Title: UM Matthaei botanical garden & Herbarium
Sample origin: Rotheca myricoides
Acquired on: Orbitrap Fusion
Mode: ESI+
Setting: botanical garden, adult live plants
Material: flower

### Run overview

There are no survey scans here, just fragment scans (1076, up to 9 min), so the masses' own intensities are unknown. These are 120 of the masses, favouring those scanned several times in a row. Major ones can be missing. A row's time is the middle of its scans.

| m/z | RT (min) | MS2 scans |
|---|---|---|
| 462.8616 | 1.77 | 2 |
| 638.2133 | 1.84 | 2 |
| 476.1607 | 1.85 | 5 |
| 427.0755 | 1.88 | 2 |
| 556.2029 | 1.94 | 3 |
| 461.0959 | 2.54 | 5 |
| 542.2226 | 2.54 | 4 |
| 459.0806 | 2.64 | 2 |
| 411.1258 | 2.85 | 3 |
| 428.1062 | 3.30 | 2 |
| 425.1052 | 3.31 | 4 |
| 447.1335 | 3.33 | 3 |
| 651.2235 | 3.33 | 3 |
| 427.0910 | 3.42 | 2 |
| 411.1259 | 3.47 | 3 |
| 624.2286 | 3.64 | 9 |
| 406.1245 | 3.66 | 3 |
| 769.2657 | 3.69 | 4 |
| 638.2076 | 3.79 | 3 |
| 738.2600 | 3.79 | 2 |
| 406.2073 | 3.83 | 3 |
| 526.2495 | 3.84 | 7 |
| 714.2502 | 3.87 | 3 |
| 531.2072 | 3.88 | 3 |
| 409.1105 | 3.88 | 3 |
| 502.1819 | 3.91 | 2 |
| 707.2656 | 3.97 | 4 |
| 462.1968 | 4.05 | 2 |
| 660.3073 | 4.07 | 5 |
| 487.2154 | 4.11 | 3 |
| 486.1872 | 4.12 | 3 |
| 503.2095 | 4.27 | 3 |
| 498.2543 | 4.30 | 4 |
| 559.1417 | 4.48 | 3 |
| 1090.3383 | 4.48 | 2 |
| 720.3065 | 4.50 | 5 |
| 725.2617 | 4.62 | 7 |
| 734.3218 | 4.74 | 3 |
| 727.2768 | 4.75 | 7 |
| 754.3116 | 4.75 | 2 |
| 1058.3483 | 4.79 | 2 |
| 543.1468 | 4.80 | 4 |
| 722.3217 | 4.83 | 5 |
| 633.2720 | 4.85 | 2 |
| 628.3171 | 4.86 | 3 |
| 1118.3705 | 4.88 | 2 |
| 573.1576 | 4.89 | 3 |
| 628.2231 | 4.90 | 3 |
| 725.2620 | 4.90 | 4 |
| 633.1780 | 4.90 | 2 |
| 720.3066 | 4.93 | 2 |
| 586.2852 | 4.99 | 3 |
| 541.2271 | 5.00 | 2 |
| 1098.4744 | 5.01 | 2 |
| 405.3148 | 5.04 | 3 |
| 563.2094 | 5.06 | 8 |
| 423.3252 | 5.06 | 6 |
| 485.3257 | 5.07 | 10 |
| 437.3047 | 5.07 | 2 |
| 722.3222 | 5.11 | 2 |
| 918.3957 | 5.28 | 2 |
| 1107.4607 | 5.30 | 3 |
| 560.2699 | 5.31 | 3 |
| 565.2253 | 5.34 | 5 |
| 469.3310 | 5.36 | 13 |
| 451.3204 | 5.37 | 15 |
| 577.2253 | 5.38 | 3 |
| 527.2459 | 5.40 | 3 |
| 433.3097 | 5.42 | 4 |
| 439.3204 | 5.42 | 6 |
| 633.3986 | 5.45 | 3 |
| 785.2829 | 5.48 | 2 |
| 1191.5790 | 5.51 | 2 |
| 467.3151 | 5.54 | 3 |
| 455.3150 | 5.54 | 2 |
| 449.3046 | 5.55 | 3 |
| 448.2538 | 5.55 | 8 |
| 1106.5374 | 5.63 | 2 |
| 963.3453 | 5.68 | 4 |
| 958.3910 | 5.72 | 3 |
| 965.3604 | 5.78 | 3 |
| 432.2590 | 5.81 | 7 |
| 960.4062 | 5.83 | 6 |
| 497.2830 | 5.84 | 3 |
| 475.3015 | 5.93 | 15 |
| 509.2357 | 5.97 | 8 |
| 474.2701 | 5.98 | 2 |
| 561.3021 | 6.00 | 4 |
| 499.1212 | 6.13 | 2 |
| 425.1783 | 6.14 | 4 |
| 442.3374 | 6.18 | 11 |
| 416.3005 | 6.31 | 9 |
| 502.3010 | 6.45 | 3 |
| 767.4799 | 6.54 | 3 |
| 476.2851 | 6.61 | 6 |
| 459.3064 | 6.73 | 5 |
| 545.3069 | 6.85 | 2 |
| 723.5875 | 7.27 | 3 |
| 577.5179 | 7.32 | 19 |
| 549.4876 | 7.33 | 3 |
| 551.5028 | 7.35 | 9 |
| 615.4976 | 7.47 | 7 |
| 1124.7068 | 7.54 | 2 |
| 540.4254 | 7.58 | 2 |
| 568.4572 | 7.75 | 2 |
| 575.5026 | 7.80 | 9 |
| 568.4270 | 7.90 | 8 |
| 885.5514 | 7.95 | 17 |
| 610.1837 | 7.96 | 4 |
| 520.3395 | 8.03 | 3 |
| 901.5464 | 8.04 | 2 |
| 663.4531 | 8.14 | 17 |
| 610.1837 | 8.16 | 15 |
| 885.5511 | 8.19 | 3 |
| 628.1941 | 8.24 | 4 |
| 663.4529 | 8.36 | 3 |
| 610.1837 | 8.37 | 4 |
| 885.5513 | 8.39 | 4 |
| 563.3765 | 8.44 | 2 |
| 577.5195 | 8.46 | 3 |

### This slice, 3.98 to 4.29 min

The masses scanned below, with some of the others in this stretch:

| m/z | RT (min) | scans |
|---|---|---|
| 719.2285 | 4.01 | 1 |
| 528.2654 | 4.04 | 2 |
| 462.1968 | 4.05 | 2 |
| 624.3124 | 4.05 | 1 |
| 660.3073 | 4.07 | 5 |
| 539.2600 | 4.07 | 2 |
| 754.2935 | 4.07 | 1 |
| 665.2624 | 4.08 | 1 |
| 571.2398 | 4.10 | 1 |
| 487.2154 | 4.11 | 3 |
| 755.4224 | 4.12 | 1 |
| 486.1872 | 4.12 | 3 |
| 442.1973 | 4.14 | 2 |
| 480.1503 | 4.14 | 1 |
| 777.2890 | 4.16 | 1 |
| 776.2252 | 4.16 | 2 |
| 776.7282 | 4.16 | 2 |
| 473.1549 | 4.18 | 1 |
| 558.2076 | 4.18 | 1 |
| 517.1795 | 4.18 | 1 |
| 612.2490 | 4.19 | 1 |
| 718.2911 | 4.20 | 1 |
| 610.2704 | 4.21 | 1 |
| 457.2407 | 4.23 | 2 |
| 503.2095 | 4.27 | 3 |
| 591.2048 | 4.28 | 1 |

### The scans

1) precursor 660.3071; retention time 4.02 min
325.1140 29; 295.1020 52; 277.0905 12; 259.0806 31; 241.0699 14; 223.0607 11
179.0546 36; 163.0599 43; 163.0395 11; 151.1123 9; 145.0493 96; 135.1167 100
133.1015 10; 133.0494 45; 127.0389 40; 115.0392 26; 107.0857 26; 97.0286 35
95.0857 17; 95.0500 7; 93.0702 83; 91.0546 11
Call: Assigned product ions: 145.0493 C6H9O4+, 135.1167 C10H15+. C27H50NO17+; most likely C27H46O17 as [M+NH4]+. No structure assigned.

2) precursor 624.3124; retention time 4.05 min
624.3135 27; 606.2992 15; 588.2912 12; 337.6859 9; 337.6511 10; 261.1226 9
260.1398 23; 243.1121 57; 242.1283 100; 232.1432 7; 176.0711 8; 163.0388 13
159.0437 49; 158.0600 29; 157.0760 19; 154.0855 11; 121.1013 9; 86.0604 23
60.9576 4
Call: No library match. Ranked ion formulas (unconfirmed): C30H46N3O11+ 0.50. Top candidate: [M+H]+ of C30H45N3O11. Under C30H46N3O11+: assigned product ions: 243.1121 C14H15N2O2+, 242.1283 C14H16N3O+. Neutral losses: 2 H2O to 588.2912.

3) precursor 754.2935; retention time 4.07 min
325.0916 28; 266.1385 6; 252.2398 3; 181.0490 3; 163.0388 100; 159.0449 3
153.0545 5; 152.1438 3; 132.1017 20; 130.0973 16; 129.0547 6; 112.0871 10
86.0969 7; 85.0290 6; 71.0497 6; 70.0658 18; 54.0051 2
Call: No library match. Formula: undetermined. Small ions: 132.1017 C6H14NO2+, 130.0973 C5H12N3O+, 129.0547 C6H9O3+, 112.0871 C5H10N3+, 86.0969 C5H12N+.

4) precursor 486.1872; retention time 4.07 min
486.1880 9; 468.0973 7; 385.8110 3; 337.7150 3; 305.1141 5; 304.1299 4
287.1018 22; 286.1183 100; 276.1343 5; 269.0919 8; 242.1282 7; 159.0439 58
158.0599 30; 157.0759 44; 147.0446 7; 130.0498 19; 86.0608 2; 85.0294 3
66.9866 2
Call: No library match. Ranked ion formulas (unconfirmed): C24H28N3O8+ 0.45. Small ions: 157.0759 C10H9N2+, 130.0498 C5H8NO3+.

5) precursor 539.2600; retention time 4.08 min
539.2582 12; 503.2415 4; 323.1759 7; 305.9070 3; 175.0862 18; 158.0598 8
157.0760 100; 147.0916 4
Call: Best ion formula, uncertain: C26H39N2O10+. Another ion of the same compound would help confirm this.

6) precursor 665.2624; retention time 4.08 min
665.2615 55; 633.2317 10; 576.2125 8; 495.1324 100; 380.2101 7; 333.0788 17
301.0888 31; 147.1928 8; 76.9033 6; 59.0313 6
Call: Comes out with scan 1, and the two masses fit one molecule, C27H46O17, as [M+NH4]+ there and [M+Na]+ here. That would make the ion C27H46NaO17+.

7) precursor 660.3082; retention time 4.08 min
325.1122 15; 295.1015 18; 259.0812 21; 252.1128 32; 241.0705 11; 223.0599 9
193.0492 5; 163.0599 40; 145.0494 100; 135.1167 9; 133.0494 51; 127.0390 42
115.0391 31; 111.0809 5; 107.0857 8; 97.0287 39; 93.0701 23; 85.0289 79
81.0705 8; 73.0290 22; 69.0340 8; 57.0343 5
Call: Assigned ions: 145.0494 C6H9O4+, 133.0494 C5H9O4+, 85.0289 C4H5O2+. C27H50NO17+; most likely C27H46O17 as [M+NH4]+. No structure assigned.

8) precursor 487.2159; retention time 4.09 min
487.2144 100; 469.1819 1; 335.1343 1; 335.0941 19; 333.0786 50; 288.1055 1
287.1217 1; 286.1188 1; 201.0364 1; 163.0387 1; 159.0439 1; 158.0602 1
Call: Assigned product ions: 335.0941 C11H20NaO10+, 333.0786 C11H18NaO10+. C21H36NaO11+; most likely C21H36O11 as [M+Na]+. No structure assigned. Class: Fatty Acyls.
Candidates for C21H36O11 [M+Na]+, with the chance of each: C=CC(C)(CCC=C(C)CO)OC1OC(COC2OCC(O)C(O)C2O)C(O)C(O)C1O: 0.08 | C=CC(C)(CCC=C(C)CO)OC1OC(COC2OCC(O)(CO)C2O)C(O)C(O)C1O: 0.05 | not listed: 0.87

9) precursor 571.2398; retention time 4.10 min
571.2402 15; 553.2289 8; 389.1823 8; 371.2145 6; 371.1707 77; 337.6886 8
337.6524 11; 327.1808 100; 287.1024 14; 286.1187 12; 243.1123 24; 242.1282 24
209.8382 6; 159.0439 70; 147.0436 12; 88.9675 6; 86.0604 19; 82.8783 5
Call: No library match. Ranked ion formulas (unconfirmed): C28H35N4O9+ 0.28. Small ions: 86.0604 C4H8NO+.

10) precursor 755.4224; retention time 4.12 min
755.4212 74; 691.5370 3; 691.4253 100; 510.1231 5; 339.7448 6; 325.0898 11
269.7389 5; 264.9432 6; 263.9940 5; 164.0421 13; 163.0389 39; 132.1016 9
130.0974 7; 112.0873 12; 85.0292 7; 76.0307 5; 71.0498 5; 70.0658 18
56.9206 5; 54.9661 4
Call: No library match. Formula: undetermined. Small ions: 132.1016 C6H14NO2+, 130.0974 C5H12N3O+, 112.0873 C5H10N3+.

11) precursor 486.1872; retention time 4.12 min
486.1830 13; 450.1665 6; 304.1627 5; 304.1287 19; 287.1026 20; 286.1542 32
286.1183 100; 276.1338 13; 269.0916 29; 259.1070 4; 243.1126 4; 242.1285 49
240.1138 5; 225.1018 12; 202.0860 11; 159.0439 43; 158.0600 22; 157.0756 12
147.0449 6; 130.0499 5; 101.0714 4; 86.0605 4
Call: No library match. Ranked ion formulas (unconfirmed): C24H28N3O8+ 0.45. Small ions: 157.0756 C10H9N2+.

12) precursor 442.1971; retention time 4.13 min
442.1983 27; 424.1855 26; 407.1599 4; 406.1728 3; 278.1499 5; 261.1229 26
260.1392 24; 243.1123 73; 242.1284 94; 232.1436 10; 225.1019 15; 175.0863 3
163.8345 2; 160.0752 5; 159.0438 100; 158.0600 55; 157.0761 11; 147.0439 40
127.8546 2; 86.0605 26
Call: Fragment formulas: 242.1284 C14H16N3O+, 159.0438 C10H7O2+. Composition C23H28N3O6+; not identified further.

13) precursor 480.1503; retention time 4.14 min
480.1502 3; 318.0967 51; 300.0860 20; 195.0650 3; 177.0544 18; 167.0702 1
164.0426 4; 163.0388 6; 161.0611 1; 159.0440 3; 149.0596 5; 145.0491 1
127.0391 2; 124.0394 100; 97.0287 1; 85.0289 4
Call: Peaks explained: 318.0967 C16H16NO6+, 300.0860 C16H14NO5+, 124.0394 C6H6NO2+. Composition C22H26NO11+; not identified further.

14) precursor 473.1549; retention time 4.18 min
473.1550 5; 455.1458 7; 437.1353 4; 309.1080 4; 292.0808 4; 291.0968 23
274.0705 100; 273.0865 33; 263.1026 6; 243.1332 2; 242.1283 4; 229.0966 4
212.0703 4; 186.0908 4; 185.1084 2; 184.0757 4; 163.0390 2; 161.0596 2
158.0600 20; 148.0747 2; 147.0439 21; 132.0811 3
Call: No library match. Ranked ion formulas (unconfirmed): C23H25N2O9+ 0.84. Top candidate: [M+H]+ of C23H24N2O9. Under C23H25N2O9+: fragment formulas: 274.0705 C14H12NO5+, 273.0865 C14H13N2O4+.

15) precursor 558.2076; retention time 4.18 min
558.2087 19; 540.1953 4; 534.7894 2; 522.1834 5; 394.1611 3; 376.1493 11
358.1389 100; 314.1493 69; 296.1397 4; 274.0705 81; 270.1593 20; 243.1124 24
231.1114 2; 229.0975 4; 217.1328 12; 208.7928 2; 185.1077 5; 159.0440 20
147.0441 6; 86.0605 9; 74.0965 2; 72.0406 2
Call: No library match. Ranked ion formulas (unconfirmed): C27H32N3O10+ 0.57. Top candidate: [M+H]+ of C27H31N3O10. Small ions: 86.0605 C4H8NO+.

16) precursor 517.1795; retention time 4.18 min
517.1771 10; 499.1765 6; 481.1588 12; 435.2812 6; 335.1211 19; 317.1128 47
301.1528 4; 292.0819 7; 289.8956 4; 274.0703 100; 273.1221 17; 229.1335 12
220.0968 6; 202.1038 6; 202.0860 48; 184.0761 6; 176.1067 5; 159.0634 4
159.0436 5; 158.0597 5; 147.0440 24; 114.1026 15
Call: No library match. Formula: undetermined. Neutral losses: 2 H2O to 481.1588. Small ions: 114.1026 C5H12N3+.

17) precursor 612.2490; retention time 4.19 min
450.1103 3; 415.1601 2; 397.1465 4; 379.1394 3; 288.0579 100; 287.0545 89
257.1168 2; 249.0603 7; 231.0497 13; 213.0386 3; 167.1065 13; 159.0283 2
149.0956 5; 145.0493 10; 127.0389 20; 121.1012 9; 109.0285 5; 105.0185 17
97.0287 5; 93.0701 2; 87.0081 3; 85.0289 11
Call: Assigned ions: 287.0545 C15H11O6+, 127.0389 C6H7O3+. Best ion formula, uncertain: C25H42NO16+.

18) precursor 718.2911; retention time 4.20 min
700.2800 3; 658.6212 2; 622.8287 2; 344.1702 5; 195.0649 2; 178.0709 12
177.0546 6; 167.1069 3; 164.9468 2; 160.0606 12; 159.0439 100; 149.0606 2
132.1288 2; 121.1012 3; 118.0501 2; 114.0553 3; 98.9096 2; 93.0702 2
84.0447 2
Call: Fragments: 178.0709 C6H12NO5+, 160.0606 C6H10NO4+, 159.0439 C10H7O2+. Composition C32H48NO17+; not identified further. Class: Prenol lipids.

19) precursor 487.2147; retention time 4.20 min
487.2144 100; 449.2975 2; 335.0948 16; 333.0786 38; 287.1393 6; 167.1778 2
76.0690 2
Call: Assigned ions: 335.0948 C11H20NaO10+, 333.0786 C11H18NaO10+. Best ion formula, uncertain: C21H36NaO11+. Class: Fatty Acyls.
Candidates for C21H36O11 [M+Na]+, with the chance of each: C=CC(C)(CCC=C(C)CO)OC1OC(COC2OCC(O)C(O)C2O)C(O)C(O)C1O: 0.26 | C=CC(C)(CCC=C(C)CO)OC1OC(COC2OCC(O)(CO)C2O)C(O)C(O)C1O: 0.17 | not listed: 0.57

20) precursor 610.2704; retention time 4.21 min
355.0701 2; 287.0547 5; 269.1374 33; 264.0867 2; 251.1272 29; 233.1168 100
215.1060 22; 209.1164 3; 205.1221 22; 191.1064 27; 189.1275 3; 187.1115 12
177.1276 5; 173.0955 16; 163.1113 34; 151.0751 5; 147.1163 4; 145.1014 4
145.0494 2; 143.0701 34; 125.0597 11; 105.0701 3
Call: Assigned product ions: 269.1374 C14H21O5+, 251.1272 C14H19O4+, 233.1168 C14H17O3+, 191.1064 C12H15O2+, 163.1113 C11H15O+, 143.0701 C7H11O3+. C26H44NO15+; most likely C26H40O15 as [M+NH4]+. No structure assigned.

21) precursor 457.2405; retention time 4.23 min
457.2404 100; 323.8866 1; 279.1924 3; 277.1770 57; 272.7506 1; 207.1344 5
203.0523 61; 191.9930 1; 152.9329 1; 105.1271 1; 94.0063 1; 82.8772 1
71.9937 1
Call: Assigned ions: 279.1924 C15H28NaO3+, 277.1770 C15H26NaO3+, 203.0523 C6H12NaO6+. C21H38NaO9+; most likely C21H38O9 as [M+Na]+. No structure assigned. Class: Prenol lipids.

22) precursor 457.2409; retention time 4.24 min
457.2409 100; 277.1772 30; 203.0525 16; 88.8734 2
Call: Fragments: 277.1772 C15H26NaO3+, 203.0525 C6H12NaO6+. C21H38NaO9+; most likely C21H38O9 as [M+Na]+. No structure assigned.

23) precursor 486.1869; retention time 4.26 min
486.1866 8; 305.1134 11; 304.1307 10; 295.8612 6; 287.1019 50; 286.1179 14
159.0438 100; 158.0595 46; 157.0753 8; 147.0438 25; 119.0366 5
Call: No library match. Ranked ion formulas (unconfirmed): C24H28N3O8+ 0.57. Top candidate: [M+H]+ of C24H27N3O8. Under C24H28N3O8+: assigned ions: 287.1019 C15H15N2O4+, 159.0438 C10H7O2+, 158.0595 C10H8NO+.

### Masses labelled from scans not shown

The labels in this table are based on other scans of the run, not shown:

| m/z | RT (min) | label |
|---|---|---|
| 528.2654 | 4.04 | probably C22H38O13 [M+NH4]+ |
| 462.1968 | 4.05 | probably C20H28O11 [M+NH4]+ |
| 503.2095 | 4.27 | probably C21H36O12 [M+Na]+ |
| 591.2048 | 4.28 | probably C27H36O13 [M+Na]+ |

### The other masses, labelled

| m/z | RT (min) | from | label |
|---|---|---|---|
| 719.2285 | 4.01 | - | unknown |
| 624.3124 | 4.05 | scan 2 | unknown |
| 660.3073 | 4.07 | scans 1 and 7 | probably C27H46O17 [M+NH4]+ |
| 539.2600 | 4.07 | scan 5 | tentatively C26H39N2O10+ |
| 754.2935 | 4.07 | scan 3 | unknown |
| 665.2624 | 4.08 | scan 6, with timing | probably [M+Na]+ of the molecule that gives 660.3073 (C27H46O17) |
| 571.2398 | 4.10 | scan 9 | unknown |
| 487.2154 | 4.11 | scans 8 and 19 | probably C21H36O11 [M+Na]+ |
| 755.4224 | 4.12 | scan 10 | unknown |
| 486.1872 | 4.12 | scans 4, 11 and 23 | unknown |
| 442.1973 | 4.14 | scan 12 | C23H28N3O6+ |
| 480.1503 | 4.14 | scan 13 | C22H26NO11+ |
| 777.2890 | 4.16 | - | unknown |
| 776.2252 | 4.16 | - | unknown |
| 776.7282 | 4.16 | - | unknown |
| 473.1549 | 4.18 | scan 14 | unknown |
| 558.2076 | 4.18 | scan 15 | unknown |
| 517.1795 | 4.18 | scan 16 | unknown |
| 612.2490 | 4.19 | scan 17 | tentatively C25H42NO16+ |
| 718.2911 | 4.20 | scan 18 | C32H48NO17+ |
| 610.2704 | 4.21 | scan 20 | probably C26H40O15 [M+NH4]+ |
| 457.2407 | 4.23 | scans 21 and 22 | probably C21H38O9 [M+Na]+ |

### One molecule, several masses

- At 4.07 min, 2 masses probably come from one molecule, C27H46O17: 660.3073 [M+NH4]+ and 665.2624 [M+Na]+.